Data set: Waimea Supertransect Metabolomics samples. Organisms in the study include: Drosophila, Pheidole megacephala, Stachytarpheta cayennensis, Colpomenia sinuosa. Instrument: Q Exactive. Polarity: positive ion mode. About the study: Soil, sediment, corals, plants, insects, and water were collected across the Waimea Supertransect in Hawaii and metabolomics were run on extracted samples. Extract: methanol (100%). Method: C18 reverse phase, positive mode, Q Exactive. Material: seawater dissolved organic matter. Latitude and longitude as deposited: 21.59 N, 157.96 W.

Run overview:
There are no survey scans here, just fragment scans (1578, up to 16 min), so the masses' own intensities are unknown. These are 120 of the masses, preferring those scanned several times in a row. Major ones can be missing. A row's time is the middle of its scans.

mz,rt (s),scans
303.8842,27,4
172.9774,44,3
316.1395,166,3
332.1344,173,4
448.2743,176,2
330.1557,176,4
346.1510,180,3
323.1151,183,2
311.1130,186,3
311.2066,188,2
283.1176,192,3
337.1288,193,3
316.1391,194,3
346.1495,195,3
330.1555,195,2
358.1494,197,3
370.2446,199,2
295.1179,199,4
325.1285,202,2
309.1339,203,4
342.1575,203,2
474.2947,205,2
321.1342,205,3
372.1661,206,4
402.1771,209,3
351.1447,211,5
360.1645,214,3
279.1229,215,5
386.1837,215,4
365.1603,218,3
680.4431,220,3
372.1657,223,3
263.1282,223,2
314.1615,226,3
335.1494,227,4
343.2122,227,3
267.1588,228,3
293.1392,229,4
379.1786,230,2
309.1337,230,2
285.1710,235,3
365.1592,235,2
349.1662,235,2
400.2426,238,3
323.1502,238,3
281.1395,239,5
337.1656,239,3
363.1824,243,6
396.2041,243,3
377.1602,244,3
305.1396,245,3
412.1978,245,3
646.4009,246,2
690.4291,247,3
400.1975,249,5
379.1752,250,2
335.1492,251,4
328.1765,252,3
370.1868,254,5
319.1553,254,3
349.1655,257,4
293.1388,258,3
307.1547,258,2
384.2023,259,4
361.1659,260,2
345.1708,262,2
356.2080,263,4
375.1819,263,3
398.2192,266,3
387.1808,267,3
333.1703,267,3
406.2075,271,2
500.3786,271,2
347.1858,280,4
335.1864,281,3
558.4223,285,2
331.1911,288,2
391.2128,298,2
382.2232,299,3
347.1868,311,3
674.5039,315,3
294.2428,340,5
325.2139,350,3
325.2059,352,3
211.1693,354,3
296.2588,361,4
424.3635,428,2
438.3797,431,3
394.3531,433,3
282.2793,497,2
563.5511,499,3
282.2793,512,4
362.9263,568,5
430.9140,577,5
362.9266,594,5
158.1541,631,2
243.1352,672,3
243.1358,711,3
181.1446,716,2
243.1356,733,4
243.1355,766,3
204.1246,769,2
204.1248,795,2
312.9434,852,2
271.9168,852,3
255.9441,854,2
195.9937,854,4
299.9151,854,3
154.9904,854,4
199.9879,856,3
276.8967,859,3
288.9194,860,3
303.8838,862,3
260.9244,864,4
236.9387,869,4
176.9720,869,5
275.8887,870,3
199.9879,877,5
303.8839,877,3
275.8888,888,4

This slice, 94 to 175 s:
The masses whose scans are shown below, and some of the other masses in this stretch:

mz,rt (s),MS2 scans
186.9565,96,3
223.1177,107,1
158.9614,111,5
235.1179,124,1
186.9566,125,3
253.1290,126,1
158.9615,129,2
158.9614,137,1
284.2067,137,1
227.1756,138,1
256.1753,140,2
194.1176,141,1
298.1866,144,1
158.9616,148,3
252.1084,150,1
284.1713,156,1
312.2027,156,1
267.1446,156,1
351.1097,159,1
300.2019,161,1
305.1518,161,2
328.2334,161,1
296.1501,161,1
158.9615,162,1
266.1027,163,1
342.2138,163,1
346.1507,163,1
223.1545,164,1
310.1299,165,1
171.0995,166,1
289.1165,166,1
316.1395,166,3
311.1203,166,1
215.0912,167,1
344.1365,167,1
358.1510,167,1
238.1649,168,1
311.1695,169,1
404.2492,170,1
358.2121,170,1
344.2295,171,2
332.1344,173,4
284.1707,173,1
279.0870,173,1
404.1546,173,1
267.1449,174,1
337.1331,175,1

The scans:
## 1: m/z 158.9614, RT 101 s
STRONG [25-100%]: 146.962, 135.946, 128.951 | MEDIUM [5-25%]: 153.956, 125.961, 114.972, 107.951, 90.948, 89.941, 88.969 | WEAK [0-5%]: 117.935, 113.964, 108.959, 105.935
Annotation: Likely salt cluster ion. Estimated probability 0.80.

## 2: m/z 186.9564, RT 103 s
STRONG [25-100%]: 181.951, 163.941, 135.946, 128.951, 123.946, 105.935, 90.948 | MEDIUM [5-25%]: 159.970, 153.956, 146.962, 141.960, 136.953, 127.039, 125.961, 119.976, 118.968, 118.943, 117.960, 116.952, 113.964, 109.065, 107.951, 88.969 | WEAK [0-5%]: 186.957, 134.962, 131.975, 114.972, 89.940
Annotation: Likely inorganic or metal-containing ion. Estimated probability 0.80.

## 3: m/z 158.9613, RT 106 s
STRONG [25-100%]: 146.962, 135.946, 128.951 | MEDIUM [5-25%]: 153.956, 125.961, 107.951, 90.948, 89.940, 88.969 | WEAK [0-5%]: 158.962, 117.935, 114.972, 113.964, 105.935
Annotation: Likely salt cluster ion. Estimated probability 0.80.

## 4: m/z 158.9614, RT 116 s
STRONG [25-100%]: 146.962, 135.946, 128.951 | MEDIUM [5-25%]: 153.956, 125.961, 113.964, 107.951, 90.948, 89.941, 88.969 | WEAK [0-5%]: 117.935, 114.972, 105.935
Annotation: Likely salt cluster ion. Estimated probability 0.80.

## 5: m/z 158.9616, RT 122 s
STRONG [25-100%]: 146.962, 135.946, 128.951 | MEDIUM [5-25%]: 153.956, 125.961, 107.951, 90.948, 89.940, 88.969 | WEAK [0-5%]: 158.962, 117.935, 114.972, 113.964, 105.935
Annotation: Likely salt cluster ion. Estimated probability 0.80.

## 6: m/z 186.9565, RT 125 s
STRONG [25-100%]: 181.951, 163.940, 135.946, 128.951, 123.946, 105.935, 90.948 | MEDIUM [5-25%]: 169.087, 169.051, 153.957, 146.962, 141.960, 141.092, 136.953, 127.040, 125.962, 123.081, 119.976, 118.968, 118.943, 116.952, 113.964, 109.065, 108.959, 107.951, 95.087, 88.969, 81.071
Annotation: Likely inorganic or metal-containing ion. Estimated probability 0.80.

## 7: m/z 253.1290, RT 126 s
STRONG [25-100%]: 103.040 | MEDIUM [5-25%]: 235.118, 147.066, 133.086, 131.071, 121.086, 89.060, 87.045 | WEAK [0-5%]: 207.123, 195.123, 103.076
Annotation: [M+H]+ of C10H20O7; best candidate, uncertain: O=C(CO)OCCOCCOCCOCCO. Estimated probability 0.52.
Peak formulas, by exact mass: 235.118 = C10H19O6+ (loss of H2O) | 147.066 = C6H11O4+ | 133.086 = C6H13O3+ | 131.071 = C6H11O3+ | 121.086 = C5H13O3+ | 103.040 = C4H7O3+ | 89.060 = C4H9O2+ | 87.045 = C4H7O2+
Possible structures for C10H20O7 [M+H]+ (probability): O=C(CO)OCCOCCOCCOCCO, p=0.52 | none of these, p=0.48

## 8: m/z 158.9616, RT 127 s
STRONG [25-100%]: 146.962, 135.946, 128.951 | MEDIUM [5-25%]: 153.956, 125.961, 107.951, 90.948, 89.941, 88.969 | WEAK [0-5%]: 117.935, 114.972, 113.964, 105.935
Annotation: Likely salt cluster ion. Estimated probability 0.80.

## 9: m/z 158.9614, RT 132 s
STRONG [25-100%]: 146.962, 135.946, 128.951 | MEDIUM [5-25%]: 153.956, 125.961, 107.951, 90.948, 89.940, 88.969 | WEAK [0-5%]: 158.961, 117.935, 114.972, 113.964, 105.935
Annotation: Likely salt cluster ion. Estimated probability 0.80.

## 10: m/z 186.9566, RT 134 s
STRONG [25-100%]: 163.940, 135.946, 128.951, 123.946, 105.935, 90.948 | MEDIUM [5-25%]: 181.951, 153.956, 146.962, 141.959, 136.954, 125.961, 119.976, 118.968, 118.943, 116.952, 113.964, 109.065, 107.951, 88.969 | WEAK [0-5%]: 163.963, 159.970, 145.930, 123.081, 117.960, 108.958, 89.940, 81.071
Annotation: Likely inorganic or metal-containing ion. Estimated probability 0.80.

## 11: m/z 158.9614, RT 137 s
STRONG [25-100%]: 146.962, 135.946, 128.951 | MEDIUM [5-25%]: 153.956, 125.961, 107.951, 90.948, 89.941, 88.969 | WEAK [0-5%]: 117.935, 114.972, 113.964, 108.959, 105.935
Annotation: Likely salt cluster ion. Estimated probability 0.80.

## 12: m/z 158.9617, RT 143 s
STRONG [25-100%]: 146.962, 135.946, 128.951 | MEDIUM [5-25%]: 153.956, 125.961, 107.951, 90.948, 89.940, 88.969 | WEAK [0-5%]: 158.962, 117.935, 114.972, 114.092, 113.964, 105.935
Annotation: Likely salt cluster ion. Estimated probability 0.80.

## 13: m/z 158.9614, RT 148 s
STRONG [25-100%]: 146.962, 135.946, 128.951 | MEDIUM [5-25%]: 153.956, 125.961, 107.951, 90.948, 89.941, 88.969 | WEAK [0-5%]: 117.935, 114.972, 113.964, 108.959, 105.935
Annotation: Likely salt cluster ion. Estimated probability 0.80.

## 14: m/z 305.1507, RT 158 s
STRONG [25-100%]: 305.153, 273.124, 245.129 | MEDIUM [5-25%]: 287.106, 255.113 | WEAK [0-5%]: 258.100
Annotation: Losses from the precursor: C2H4O2 to 245.129. Ranked ion formulas (unconfirmed): C16H21N2O4+, score 0.68. If right, neutral C16H20N2O4, [M+H]+. Assuming C16H21N2O4+: fragment formulas: 273.124 C15H17N2O3+, 255.113 C15H15N2O2+, 245.129 C14H17N2O2+. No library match. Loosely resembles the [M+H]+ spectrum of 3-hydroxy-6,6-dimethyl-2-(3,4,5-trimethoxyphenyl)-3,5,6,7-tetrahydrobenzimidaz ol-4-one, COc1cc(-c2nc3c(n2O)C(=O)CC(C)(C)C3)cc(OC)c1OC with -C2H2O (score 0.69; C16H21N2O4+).

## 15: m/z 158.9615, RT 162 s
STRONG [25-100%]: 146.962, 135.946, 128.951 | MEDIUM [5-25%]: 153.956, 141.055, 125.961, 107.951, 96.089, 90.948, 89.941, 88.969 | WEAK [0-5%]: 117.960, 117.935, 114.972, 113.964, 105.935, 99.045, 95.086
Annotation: Likely salt cluster ion. Estimated probability 0.80.

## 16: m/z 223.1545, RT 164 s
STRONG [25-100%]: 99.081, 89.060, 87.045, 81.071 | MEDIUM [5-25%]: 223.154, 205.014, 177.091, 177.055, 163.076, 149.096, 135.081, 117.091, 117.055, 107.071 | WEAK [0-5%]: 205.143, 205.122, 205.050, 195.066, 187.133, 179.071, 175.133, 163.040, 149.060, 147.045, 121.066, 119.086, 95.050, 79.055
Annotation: C10H23O5+; most likely C10H22O5 as [M+H]+. No structure assigned. Estimated probability 0.97. Likely class: Organooxygen compounds.
Peak formulas, by exact mass: 223.154 = C10H23O5+ (precursor) | 135.081 = C9H11O+ | 117.091 = C6H13O2+ | 117.055 = C5H9O3+ | 107.071 = C4H11O3+ | 99.081 = C6H11O+ | 89.060 = C4H9O2+ | 87.045 = C4H7O2+ | 81.071 = C6H9+ | 79.055 = C6H7+
Possible structures for C10H22O5 [M+H]+ (probability): 2-ethyl-2-[2-(2-hydroxyethoxy)ethoxymethyl]propane-1,3-diol, CCC(CO)(CO)COCCOCCO, p=0.45 | none of these, p=0.55

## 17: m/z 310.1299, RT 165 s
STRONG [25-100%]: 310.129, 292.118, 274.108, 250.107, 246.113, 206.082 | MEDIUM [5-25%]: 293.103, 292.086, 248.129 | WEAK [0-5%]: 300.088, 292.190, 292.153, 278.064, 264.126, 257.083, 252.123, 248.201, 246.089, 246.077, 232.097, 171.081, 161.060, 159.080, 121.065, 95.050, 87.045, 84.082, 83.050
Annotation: Ion formula probably C15H20NO6+. Estimated probability 0.66.
Peak formulas, by exact mass: 310.129 = C15H20NO6+ (precursor) | 293.103 = C15H17O6+ (loss of NH3) | 292.118 = C15H18NO5+ (loss of H2O) | 274.108 = C15H16NO4+ (loss of 2 H2O) | 257.083 = C15H13O4+ (loss of 2 H2O + NH3) | 252.123 = C13H18NO4+ (loss of C2H2O2) | 248.129 = C14H18NO3+ (loss of CH2O3) | 246.113 = C14H16NO3+ (loss of CH2O2 + H2O) | 246.077 = C13H12NO4+ | 232.097 = C13H14NO3+ (loss of C2H6O3) | 206.082 = C11H12NO3+ | 171.081 = C12H11O+ | 161.060 = C10H9O2+ | 159.080 = C11H11O+ | 121.065 = C8H9O+ | 87.045 = C4H7O2+ | 84.082 = C5H10N+ | 83.050 = C5H7O+

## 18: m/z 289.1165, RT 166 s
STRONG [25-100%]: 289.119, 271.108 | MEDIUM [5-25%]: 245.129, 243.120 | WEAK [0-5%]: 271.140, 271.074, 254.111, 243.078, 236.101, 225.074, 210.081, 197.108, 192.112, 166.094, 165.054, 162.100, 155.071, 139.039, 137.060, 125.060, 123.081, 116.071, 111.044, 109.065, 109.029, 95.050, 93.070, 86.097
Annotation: Ion formula probably C15H17N2O4+. This scan alone may not settle the call. Estimated probability 0.83.
Peak formulas, by exact mass: 289.119 = C15H17N2O4+ (precursor) | 271.108 = C15H15N2O3+ (loss of H2O) | 245.129 = C14H17N2O2+ (loss of CO2) | 197.108 = C13H13N2+ (loss of C2H4O4) | 139.039 = C7H7O3+ | 123.081 = C8H11O+ | 116.071 = C5H10NO2+ | 93.070 = C7H9+

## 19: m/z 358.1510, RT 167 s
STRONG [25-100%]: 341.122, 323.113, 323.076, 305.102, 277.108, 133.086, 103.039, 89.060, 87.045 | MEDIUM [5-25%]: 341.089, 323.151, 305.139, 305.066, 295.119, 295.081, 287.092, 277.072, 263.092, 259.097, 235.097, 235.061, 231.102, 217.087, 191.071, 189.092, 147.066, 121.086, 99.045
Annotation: Likely metal adduct ion. Estimated probability 0.61.

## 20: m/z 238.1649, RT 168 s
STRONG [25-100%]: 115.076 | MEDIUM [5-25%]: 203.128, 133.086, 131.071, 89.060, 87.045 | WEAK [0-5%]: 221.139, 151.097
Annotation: The ion is C10H24NO5+. Estimated probability 1.00. Likely class: Organooxygen compounds.
Peak formulas, by exact mass: 203.128 = C10H19O4+ (loss of H2O + NH3) | 133.086 = C6H13O3+ | 115.076 = C6H11O2+ | 89.060 = C4H9O2+ | 87.045 = C4H7O2+

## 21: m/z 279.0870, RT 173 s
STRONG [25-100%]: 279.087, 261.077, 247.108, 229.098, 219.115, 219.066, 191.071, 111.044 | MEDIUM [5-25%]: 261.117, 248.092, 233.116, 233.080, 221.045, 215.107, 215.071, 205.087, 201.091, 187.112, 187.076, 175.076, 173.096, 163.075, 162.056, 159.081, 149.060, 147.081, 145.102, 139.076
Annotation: The ion is C14H15O6+. Estimated probability 0.98.
Peak formulas, by exact mass: 279.087 = C14H15O6+ (precursor) | 261.077 = C14H13O5+ (loss of H2O) | 233.080 = C13H13O4+ (loss of CH2O2) | 221.045 = C11H9O5+ (loss of C3H6O) | 219.066 = C12H11O4+ (loss of C2H4O2) | 215.071 = C13H11O3+ (loss of CH2O2 + H2O) | 205.087 = C12H13O3+ (loss of C2H2O3) | 201.091 = C13H13O2+ (loss of CH2O4) | 191.071 = C11H11O3+ (loss of C3H4O3) | 187.076 = C12H11O2+ (loss of C2H4O4) | 175.076 = C11H11O2+ | 173.096 = C12H13O+ | 163.075 = C10H11O2+ | 159.081 = C11H11O+ | 149.060 = C9H9O2+ | 147.081 = C10H11O+ | 145.102 = C11H13+ | 139.076 = C8H11O2+ | 111.044 = C6H7O2+

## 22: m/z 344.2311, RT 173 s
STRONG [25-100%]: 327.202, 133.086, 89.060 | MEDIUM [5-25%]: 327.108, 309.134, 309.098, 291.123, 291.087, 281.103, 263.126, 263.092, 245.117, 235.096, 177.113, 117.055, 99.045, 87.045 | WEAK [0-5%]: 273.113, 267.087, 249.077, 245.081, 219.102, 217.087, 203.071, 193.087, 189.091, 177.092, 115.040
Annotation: Likely heptaethylene glycol, OCCOCCOCCOCCOCCOCCOCCO or a close isomer (C14H30O8, [M+NH4]+). Estimated probability 0.89.
Peak formulas, by exact mass: 327.202 = C14H31O8+ (loss of NH3) | 177.113 = C8H17O4+ | 133.086 = C6H13O3+ | 117.055 = C5H9O3+ | 99.045 = C5H7O2+ | 89.060 = C4H9O2+ | 87.045 = C4H7O2+
Possible structures for C14H30O8 [M+NH4]+ (probability): heptaethylene glycol, OCCOCCOCCOCCOCCOCCOCCO, p=0.14 | none of these, p=0.86

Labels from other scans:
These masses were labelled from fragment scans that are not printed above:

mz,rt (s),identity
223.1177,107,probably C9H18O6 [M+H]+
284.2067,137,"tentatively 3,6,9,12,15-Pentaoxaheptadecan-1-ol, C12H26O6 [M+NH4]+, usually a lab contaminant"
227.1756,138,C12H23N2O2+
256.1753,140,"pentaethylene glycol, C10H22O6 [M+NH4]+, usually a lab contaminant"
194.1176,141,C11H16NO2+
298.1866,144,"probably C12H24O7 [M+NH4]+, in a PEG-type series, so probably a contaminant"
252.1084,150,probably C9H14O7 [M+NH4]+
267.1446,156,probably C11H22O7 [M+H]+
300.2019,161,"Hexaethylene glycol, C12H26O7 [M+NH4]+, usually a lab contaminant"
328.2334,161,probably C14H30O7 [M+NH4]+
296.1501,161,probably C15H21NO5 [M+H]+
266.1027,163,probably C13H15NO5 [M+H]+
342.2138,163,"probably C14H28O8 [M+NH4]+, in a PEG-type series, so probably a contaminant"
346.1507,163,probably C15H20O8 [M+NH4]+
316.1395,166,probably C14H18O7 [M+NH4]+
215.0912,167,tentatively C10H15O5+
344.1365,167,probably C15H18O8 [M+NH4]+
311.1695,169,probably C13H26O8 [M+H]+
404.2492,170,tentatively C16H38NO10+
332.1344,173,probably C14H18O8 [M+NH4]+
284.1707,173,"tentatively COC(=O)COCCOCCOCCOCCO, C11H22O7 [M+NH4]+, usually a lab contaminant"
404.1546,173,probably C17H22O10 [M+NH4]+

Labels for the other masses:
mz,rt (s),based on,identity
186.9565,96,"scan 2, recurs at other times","probably an inorganic or metal-containing ion (perhaps background, or a peak's tail)"
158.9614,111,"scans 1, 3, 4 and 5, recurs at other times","probably a salt cluster ion (perhaps background, or a peak's tail)"
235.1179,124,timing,"probably [M+H-H2O]+ of the molecule that gives 253.1290 (tentatively O=C(CO)OCCOCCOCCOCCO), usually a lab contaminant"
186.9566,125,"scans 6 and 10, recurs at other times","probably an inorganic or metal-containing ion (perhaps background, or a peak's tail)"
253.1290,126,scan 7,"tentatively O=C(CO)OCCOCCOCCOCCO, C10H20O7 [M+H]+, usually a lab contaminant"
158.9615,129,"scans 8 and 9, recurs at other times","probably a salt cluster ion (perhaps background, or a peak's tail)"
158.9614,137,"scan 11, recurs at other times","probably a salt cluster ion (perhaps background, or a peak's tail)"
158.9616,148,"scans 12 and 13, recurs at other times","probably a salt cluster ion (perhaps background, or a peak's tail)"
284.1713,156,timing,probably [M+NH4]+ of the molecule that gives 267.1446 (C11H22O7)
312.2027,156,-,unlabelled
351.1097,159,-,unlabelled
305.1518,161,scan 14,unlabelled
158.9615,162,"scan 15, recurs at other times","probably a salt cluster ion (perhaps background, or a peak's tail)"
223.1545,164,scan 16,"probably C10H22O5 [M+H]+, in a PEG-type series, so probably a contaminant"
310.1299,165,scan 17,tentatively C15H20NO6+
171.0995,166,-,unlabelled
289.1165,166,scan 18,tentatively C15H17N2O4+
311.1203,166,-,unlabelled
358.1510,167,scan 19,probably a metal adduct ion
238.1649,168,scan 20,C10H24NO5+
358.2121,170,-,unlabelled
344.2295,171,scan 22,"likely heptaethylene glycol or an isomer, C14H30O8 [M+NH4]+, usually a lab contaminant"
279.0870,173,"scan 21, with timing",probably [M+H-2H2O]+ of the molecule that gives 332.1344 (C14H18O8)
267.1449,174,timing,"probably [M+H]+ of the molecule that gives 284.1707 (tentatively COC(=O)COCCOCCOCCOCCO), usually a lab contaminant"
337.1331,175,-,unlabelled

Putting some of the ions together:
- At 126 s, 2 masses probably come from one molecule, tentatively O=C(CO)OCCOCCOCCOCCO (C10H20O7), usually a lab contaminant: 253.1290 [M+H]+ and 235.1179 [M+H-H2O]+.
- At 156 s, 2 masses probably come from one molecule, C11H22O7: 267.1446 [M+H]+ and 284.1713 [M+NH4]+.
- At 173 s, 2 masses probably come from one molecule, C14H18O8: 332.1344 [M+NH4]+ and 279.0870 [M+H-2H2O]+.
- At 173 s, 2 masses probably come from one molecule, tentatively COC(=O)COCCOCCOCCOCCO (C11H22O7), usually a lab contaminant: 284.1707 [M+NH4]+ and 267.1449 [M+H]+.